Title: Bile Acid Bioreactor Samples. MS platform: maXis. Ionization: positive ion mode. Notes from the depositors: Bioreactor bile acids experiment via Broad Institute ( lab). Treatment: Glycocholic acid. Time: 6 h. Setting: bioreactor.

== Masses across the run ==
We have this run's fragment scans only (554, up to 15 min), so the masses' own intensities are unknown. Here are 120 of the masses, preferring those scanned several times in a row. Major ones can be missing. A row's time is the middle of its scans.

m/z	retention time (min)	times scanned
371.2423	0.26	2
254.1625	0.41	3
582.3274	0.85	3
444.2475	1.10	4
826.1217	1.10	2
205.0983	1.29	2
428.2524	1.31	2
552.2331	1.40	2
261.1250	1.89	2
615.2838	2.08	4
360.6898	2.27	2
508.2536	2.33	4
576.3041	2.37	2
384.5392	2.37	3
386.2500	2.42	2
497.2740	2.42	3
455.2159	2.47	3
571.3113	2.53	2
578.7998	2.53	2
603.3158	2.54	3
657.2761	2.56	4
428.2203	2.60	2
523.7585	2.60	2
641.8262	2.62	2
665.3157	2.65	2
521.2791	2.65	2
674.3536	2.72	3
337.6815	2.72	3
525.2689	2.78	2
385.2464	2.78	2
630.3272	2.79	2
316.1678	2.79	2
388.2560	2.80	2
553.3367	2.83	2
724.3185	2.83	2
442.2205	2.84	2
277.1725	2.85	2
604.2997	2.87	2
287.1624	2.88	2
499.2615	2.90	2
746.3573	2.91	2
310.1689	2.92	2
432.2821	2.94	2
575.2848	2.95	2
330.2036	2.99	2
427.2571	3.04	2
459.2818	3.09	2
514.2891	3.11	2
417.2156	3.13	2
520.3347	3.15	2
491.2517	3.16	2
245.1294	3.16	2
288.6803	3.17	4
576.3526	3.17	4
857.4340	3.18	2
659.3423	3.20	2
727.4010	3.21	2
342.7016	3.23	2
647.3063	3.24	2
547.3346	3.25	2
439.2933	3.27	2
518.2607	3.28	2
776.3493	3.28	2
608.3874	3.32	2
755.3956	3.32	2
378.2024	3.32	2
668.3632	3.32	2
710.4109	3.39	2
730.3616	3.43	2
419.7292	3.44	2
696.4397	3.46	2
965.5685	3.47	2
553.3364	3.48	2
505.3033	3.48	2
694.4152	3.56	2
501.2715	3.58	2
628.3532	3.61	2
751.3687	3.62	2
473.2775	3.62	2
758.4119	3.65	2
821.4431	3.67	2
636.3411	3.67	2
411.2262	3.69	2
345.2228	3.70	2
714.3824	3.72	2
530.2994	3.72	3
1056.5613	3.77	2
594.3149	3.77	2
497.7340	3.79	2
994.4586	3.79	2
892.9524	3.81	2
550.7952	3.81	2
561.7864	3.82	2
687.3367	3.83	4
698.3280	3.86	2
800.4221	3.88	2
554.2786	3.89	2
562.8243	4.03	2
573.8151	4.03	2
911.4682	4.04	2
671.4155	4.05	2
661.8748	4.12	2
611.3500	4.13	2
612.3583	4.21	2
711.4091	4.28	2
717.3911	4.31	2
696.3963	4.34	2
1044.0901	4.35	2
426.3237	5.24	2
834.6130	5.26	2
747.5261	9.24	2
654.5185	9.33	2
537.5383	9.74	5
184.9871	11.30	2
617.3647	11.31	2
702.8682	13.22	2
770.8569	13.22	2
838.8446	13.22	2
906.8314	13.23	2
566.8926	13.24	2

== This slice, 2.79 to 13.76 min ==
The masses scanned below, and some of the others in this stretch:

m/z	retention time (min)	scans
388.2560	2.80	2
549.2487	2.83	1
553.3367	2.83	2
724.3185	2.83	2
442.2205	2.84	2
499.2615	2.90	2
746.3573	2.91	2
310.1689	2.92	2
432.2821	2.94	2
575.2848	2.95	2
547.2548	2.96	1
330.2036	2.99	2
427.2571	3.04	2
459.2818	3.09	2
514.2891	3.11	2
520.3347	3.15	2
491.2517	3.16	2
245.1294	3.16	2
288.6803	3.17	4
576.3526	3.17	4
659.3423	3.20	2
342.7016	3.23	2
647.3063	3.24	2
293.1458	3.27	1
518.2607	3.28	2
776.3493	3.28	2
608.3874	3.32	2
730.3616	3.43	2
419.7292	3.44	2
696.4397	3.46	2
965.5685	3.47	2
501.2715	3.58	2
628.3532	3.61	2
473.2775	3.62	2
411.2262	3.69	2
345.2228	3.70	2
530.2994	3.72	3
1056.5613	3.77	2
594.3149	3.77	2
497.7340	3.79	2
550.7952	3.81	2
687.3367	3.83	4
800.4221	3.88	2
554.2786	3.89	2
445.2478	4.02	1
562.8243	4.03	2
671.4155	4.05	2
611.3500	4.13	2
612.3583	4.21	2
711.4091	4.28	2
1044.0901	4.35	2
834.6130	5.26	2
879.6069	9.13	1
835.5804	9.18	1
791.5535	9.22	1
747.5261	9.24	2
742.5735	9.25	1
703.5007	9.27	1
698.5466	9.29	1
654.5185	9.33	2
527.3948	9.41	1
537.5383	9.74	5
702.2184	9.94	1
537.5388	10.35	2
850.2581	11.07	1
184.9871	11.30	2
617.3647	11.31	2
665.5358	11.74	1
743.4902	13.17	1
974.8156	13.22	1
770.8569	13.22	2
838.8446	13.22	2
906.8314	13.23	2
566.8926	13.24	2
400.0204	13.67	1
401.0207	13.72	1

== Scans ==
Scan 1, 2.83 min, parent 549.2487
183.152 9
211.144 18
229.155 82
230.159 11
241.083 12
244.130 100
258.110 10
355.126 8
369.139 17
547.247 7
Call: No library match. Candidate ion formulas, none certain: C20H41N2O15+, score 0.08.

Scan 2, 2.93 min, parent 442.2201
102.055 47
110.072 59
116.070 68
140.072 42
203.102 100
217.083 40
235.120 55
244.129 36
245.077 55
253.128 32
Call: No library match. No confident formula. Small ions: 116.070 C5H10NO2+, 102.055 C4H8NO2+.

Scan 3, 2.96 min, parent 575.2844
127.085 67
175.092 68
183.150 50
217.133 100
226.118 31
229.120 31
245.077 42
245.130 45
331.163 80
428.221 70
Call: Likely formula C27H38N6O8 ([M+H]+, ion C27H39N6O8+).
Structure candidates for C27H38N6O8 [M+H]+, most likely first:
- CC(NC(=O)CNC(=O)C1CCCN1C(=O)C1CCCN1C(=O)C(N)Cc1ccccc1)C(=O)NC(CO)C(=O)O (in silico): 0.14
- NC(=O)CCC(NC(=O)C1CCCN1C(=O)C1CCCN1C(=O)C(N)Cc1ccccc1)C(=O)NC(CO)C(=O)O: 0.07
- not listed: 0.79
Assigned peaks:
- 183.150 = C10H19N2O+
- 217.133 = C13H17N2O+
- 226.118 = C10H16N3O3+

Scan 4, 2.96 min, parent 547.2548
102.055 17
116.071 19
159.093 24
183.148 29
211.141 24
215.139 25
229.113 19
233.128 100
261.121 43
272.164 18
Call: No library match. No confident formula. Small ions: 116.071 C5H10NO2+, 102.055 C4H8NO2+.

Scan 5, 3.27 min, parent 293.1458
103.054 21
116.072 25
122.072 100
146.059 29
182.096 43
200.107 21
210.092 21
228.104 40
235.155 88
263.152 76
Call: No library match. No confident formula. Small ions: 116.072 C5H10NO2+.

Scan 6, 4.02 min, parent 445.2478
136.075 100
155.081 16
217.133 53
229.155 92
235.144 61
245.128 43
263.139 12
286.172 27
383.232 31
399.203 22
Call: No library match. Candidate ion formulas, none certain: C28H33N2O3+, score 0.16. Mass differences fit C2H6O to 399.203.

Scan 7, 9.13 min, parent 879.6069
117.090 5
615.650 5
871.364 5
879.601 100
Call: Ion formula probably C44H88NaO15+. This ion alone may not settle the call.
Assigned peaks:
- 117.090 = C6H13O2+
- 879.601 = precursor

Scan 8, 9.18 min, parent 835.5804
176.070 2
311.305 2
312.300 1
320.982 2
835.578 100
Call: The ion is C42H84NaO14+. This ion alone may not settle the call.

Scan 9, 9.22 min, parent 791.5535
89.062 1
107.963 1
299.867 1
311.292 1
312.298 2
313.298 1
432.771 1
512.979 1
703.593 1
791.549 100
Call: The ion is C40H80NaO13+. This ion alone may not settle the call.

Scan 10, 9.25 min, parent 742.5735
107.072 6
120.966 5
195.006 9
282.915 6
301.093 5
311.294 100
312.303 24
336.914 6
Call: Tentatively CCCCCCCCCCCCCCCCCC(=O)OCCOCCOCCOCCOCCOCCOCCOCCOCCOCCO or a related isomer (C38H76O12, [M+NH4]+). Likely class: Fatty Acyls.
Assigned peaks:
- 107.072 = C4H11O3+
- 301.093 = C13H17O8+
- 311.294 = C20H39O2+

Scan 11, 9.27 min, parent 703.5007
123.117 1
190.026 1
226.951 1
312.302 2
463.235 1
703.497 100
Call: Tentatively CCCCCCCCCCCCCCCCCC(=O)OCCOCCOCCOCCOCCOCCOCCOCCOCCO or a related isomer (C36H72O11, [M+Na]+). This scan alone may not settle the call.
Assigned peaks:
- 123.117 = C9H15+
- 703.497 = precursor

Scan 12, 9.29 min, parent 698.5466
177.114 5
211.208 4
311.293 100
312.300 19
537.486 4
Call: Elutes with scan 11, and the two masses fit one molecule, C36H72O11, as [M+Na]+ there and [M+NH4]+ here. Tentatively CCCCCCCCCCCCCCCCCC(=O)OCCOCCOCCOCCOCCOCCOCCOCCOCCO or a related isomer (C36H72O11, [M+NH4]+). Likely class: Fatty Acyls.
Assigned peaks:
- 177.114 = C8H17O4+
- 311.293 = C20H39O2+
- 537.486 = C34H65O4+

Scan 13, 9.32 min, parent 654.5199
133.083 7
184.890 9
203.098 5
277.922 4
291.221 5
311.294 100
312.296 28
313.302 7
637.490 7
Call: Tentatively CCCCCCCCCCCCCCCCCC(=O)OCCOCCOCCOCCOCCOCCOCCOCCO or a related isomer (C34H68O10, [M+NH4]+). This scan alone may not settle the call.
Assigned peaks:
- 311.294 = C20H39O2+
- 637.490 = C34H69O10+ (NH3 lost)

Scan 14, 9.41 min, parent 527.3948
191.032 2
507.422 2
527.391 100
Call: Tentatively CCCCCCCCCCCCCCCCCC(=O)OCCOCCOCCOCCOCCO or a related isomer (C28H56O7, [M+Na]+). Likely class: Fatty Acyls. This ion alone may not settle the call.

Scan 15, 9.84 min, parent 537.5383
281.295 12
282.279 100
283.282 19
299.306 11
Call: Tentatively N-[2-(hexadecanoylamino)ethyl]hexadecanamide, CCCCCCCCCCCCCCCC(=O)NCCNC(=O)CCCCCCCCCCCCCCC or a related isomer (C34H68N2O2, [M+H]+). Likely class: Fatty Acyls.
Assigned peaks:
- 281.295 = C18H37N2+
- 282.279 = C18H36NO+
- 299.306 = C18H39N2O+

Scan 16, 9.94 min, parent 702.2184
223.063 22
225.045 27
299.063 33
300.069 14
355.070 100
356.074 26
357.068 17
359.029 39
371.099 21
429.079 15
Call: Reads as siloxane background ion.

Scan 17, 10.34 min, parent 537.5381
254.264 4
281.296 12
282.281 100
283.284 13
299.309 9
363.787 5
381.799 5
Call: Tentatively N-[2-(hexadecanoylamino)ethyl]hexadecanamide, CCCCCCCCCCCCCCCC(=O)NCCNC(=O)CCCCCCCCCCCCCCC or a related isomer (C34H68N2O2, [M+H]+). Likely class: Fatty Acyls.
Assigned peaks:
- 281.296 = C18H37N2+
- 282.281 = C18H36NO+
- 299.309 = C18H39N2O+

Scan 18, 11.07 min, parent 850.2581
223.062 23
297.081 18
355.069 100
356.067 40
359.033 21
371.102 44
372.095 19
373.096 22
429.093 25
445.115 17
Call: Reads as siloxane background ion.

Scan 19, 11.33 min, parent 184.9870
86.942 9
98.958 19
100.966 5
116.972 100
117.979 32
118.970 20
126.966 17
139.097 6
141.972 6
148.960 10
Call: Reads as inorganic or metal-containing ion. This scan alone may not settle the call.

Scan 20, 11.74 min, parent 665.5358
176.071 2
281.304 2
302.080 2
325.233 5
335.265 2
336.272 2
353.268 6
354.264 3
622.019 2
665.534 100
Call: Ion formula probably C38H74NaO7+. This scan alone may not settle the call.

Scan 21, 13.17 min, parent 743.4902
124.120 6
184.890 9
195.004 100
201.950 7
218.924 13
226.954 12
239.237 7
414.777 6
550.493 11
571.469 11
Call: Likely formula C38H73O10P ([M+Na]+, ion C38H73NaO10P+). This scan alone may not settle the call.
Assigned peaks:
- 226.954 = C2H5NaO9P+
- 239.237 = C16H31O+

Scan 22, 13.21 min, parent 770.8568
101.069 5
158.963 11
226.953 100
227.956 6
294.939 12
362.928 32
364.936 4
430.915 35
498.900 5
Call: Reads as salt cluster ion. This scan alone may not settle the call.

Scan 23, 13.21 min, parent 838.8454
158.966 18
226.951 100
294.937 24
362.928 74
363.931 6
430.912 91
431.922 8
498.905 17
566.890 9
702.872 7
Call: Reads as salt cluster ion (C12H8O20F6Na11+).

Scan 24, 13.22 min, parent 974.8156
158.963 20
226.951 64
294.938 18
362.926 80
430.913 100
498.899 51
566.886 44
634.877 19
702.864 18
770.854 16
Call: Reads as salt cluster ion.

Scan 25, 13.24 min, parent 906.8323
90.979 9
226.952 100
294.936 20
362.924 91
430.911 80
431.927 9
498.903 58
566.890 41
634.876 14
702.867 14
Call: Reads as salt cluster ion (C13H13O26Na14+).

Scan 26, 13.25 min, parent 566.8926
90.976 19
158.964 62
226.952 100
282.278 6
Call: Reads as salt cluster ion.

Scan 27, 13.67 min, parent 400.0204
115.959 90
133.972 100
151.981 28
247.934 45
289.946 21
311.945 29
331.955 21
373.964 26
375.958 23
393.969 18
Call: Reads as inorganic or metal-containing ion. This scan alone may not settle the call.

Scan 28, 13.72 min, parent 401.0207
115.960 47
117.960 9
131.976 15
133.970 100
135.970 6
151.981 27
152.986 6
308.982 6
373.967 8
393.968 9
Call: Reads as inorganic or metal-containing ion.

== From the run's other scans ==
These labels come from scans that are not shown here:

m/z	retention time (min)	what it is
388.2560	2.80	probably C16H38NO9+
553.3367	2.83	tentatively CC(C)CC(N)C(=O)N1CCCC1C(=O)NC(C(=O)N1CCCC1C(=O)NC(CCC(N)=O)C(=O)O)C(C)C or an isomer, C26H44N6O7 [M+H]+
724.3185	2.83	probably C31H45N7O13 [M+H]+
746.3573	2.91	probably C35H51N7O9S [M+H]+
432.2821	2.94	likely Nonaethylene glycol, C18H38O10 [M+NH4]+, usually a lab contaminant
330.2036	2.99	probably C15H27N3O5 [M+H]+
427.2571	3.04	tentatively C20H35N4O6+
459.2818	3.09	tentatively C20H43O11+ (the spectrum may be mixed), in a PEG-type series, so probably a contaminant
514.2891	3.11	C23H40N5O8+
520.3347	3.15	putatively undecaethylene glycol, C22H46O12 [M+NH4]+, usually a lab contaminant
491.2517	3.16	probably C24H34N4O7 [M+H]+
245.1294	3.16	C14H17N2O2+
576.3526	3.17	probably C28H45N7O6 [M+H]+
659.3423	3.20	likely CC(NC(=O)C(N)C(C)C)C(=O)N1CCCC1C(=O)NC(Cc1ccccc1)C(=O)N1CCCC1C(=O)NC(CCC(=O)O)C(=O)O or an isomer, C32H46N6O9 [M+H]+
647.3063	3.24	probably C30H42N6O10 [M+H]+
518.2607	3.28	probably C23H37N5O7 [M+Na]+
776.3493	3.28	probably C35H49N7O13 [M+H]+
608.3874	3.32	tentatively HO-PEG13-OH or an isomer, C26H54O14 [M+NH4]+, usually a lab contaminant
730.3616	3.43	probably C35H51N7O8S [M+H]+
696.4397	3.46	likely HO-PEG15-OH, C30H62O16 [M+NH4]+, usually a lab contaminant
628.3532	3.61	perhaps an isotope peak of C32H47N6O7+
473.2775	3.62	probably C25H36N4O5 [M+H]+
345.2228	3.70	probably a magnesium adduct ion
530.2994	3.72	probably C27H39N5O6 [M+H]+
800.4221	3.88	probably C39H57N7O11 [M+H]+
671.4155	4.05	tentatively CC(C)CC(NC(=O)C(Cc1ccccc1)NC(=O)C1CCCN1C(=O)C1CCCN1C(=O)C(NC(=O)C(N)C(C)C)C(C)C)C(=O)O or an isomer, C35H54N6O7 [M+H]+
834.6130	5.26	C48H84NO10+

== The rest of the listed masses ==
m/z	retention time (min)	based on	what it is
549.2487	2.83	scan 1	unlabelled
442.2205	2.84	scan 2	unlabelled
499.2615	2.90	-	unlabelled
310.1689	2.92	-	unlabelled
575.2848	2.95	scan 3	probably C27H38N6O8 [M+H]+
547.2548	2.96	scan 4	unlabelled
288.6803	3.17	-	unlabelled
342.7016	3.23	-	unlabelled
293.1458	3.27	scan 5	unlabelled
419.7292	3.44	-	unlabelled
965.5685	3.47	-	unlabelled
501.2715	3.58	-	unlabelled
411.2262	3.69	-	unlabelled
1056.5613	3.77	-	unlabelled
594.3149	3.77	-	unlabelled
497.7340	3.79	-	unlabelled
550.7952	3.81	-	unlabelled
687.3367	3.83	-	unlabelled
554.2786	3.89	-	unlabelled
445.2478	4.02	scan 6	unlabelled
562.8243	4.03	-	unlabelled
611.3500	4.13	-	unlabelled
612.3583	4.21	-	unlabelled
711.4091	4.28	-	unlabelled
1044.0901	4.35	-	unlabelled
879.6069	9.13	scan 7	tentatively C44H88NaO15+
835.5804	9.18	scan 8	probably C42H84NaO14+
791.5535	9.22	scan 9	probably C40H80NaO13+
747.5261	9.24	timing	probably [M+Na]+ of the molecule that gives 742.5735 (C38H76O12), usually a lab contaminant
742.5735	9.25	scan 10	tentatively CCCCCCCCCCCCCCCCCC(=O)OCCOCCOCCOCCOCCOCCOCCOCCOCCOCCO or an isomer, C38H76O12 [M+NH4]+, usually a lab contaminant
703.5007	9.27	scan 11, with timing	probably [M+Na]+ of the molecule that gives 698.5466 (C36H72O11), usually a lab contaminant
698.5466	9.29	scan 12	tentatively CCCCCCCCCCCCCCCCCC(=O)OCCOCCOCCOCCOCCOCCOCCOCCOCCO or an isomer, C36H72O11 [M+NH4]+, usually a lab contaminant
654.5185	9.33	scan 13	tentatively CCCCCCCCCCCCCCCCCC(=O)OCCOCCOCCOCCOCCOCCOCCOCCO or an isomer, C34H68O10 [M+NH4]+, usually a lab contaminant
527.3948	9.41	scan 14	tentatively CCCCCCCCCCCCCCCCCC(=O)OCCOCCOCCOCCOCCO or an isomer, C28H56O7 [M+Na]+, usually a lab contaminant
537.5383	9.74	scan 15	tentatively N-[2-(hexadecanoylamino)ethyl]hexadecanamide or an isomer, C34H68N2O2 [M+H]+, usually a lab contaminant
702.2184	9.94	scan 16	probably a siloxane background ion
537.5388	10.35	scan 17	tentatively N-[2-(hexadecanoylamino)ethyl]hexadecanamide or an isomer, C34H68N2O2 [M+H]+, usually a lab contaminant
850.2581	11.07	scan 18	probably a siloxane background ion
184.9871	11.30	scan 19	probably an inorganic or metal-containing ion
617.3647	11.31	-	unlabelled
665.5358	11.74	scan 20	tentatively C38H74NaO7+
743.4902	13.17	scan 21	probably C38H73O10P [M+Na]+
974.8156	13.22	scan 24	probably a salt cluster ion
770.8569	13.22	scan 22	probably a salt cluster ion
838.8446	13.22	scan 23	probably a salt cluster ion
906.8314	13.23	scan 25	probably a salt cluster ion
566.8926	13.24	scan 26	probably a salt cluster ion
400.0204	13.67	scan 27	probably an inorganic or metal-containing ion
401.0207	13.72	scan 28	probably an inorganic or metal-containing ion

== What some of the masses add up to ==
- At 9.25 min, 2 masses probably come from one molecule, tentatively CCCCCCCCCCCCCCCCCC(=O)OCCOCCOCCOCCOCCOCCOCCOCCOCCOCCO or an isomer (C38H76O12), usually a lab contaminant: 742.5735 [M+NH4]+ and 747.5261 [M+Na]+.
- At 9.29 min, 2 masses probably come from one molecule, tentatively CCCCCCCCCCCCCCCCCC(=O)OCCOCCOCCOCCOCCOCCOCCOCCOCCO or an isomer (C36H72O11), usually a lab contaminant: 698.5466 [M+NH4]+ and 703.5007 [M+Na]+.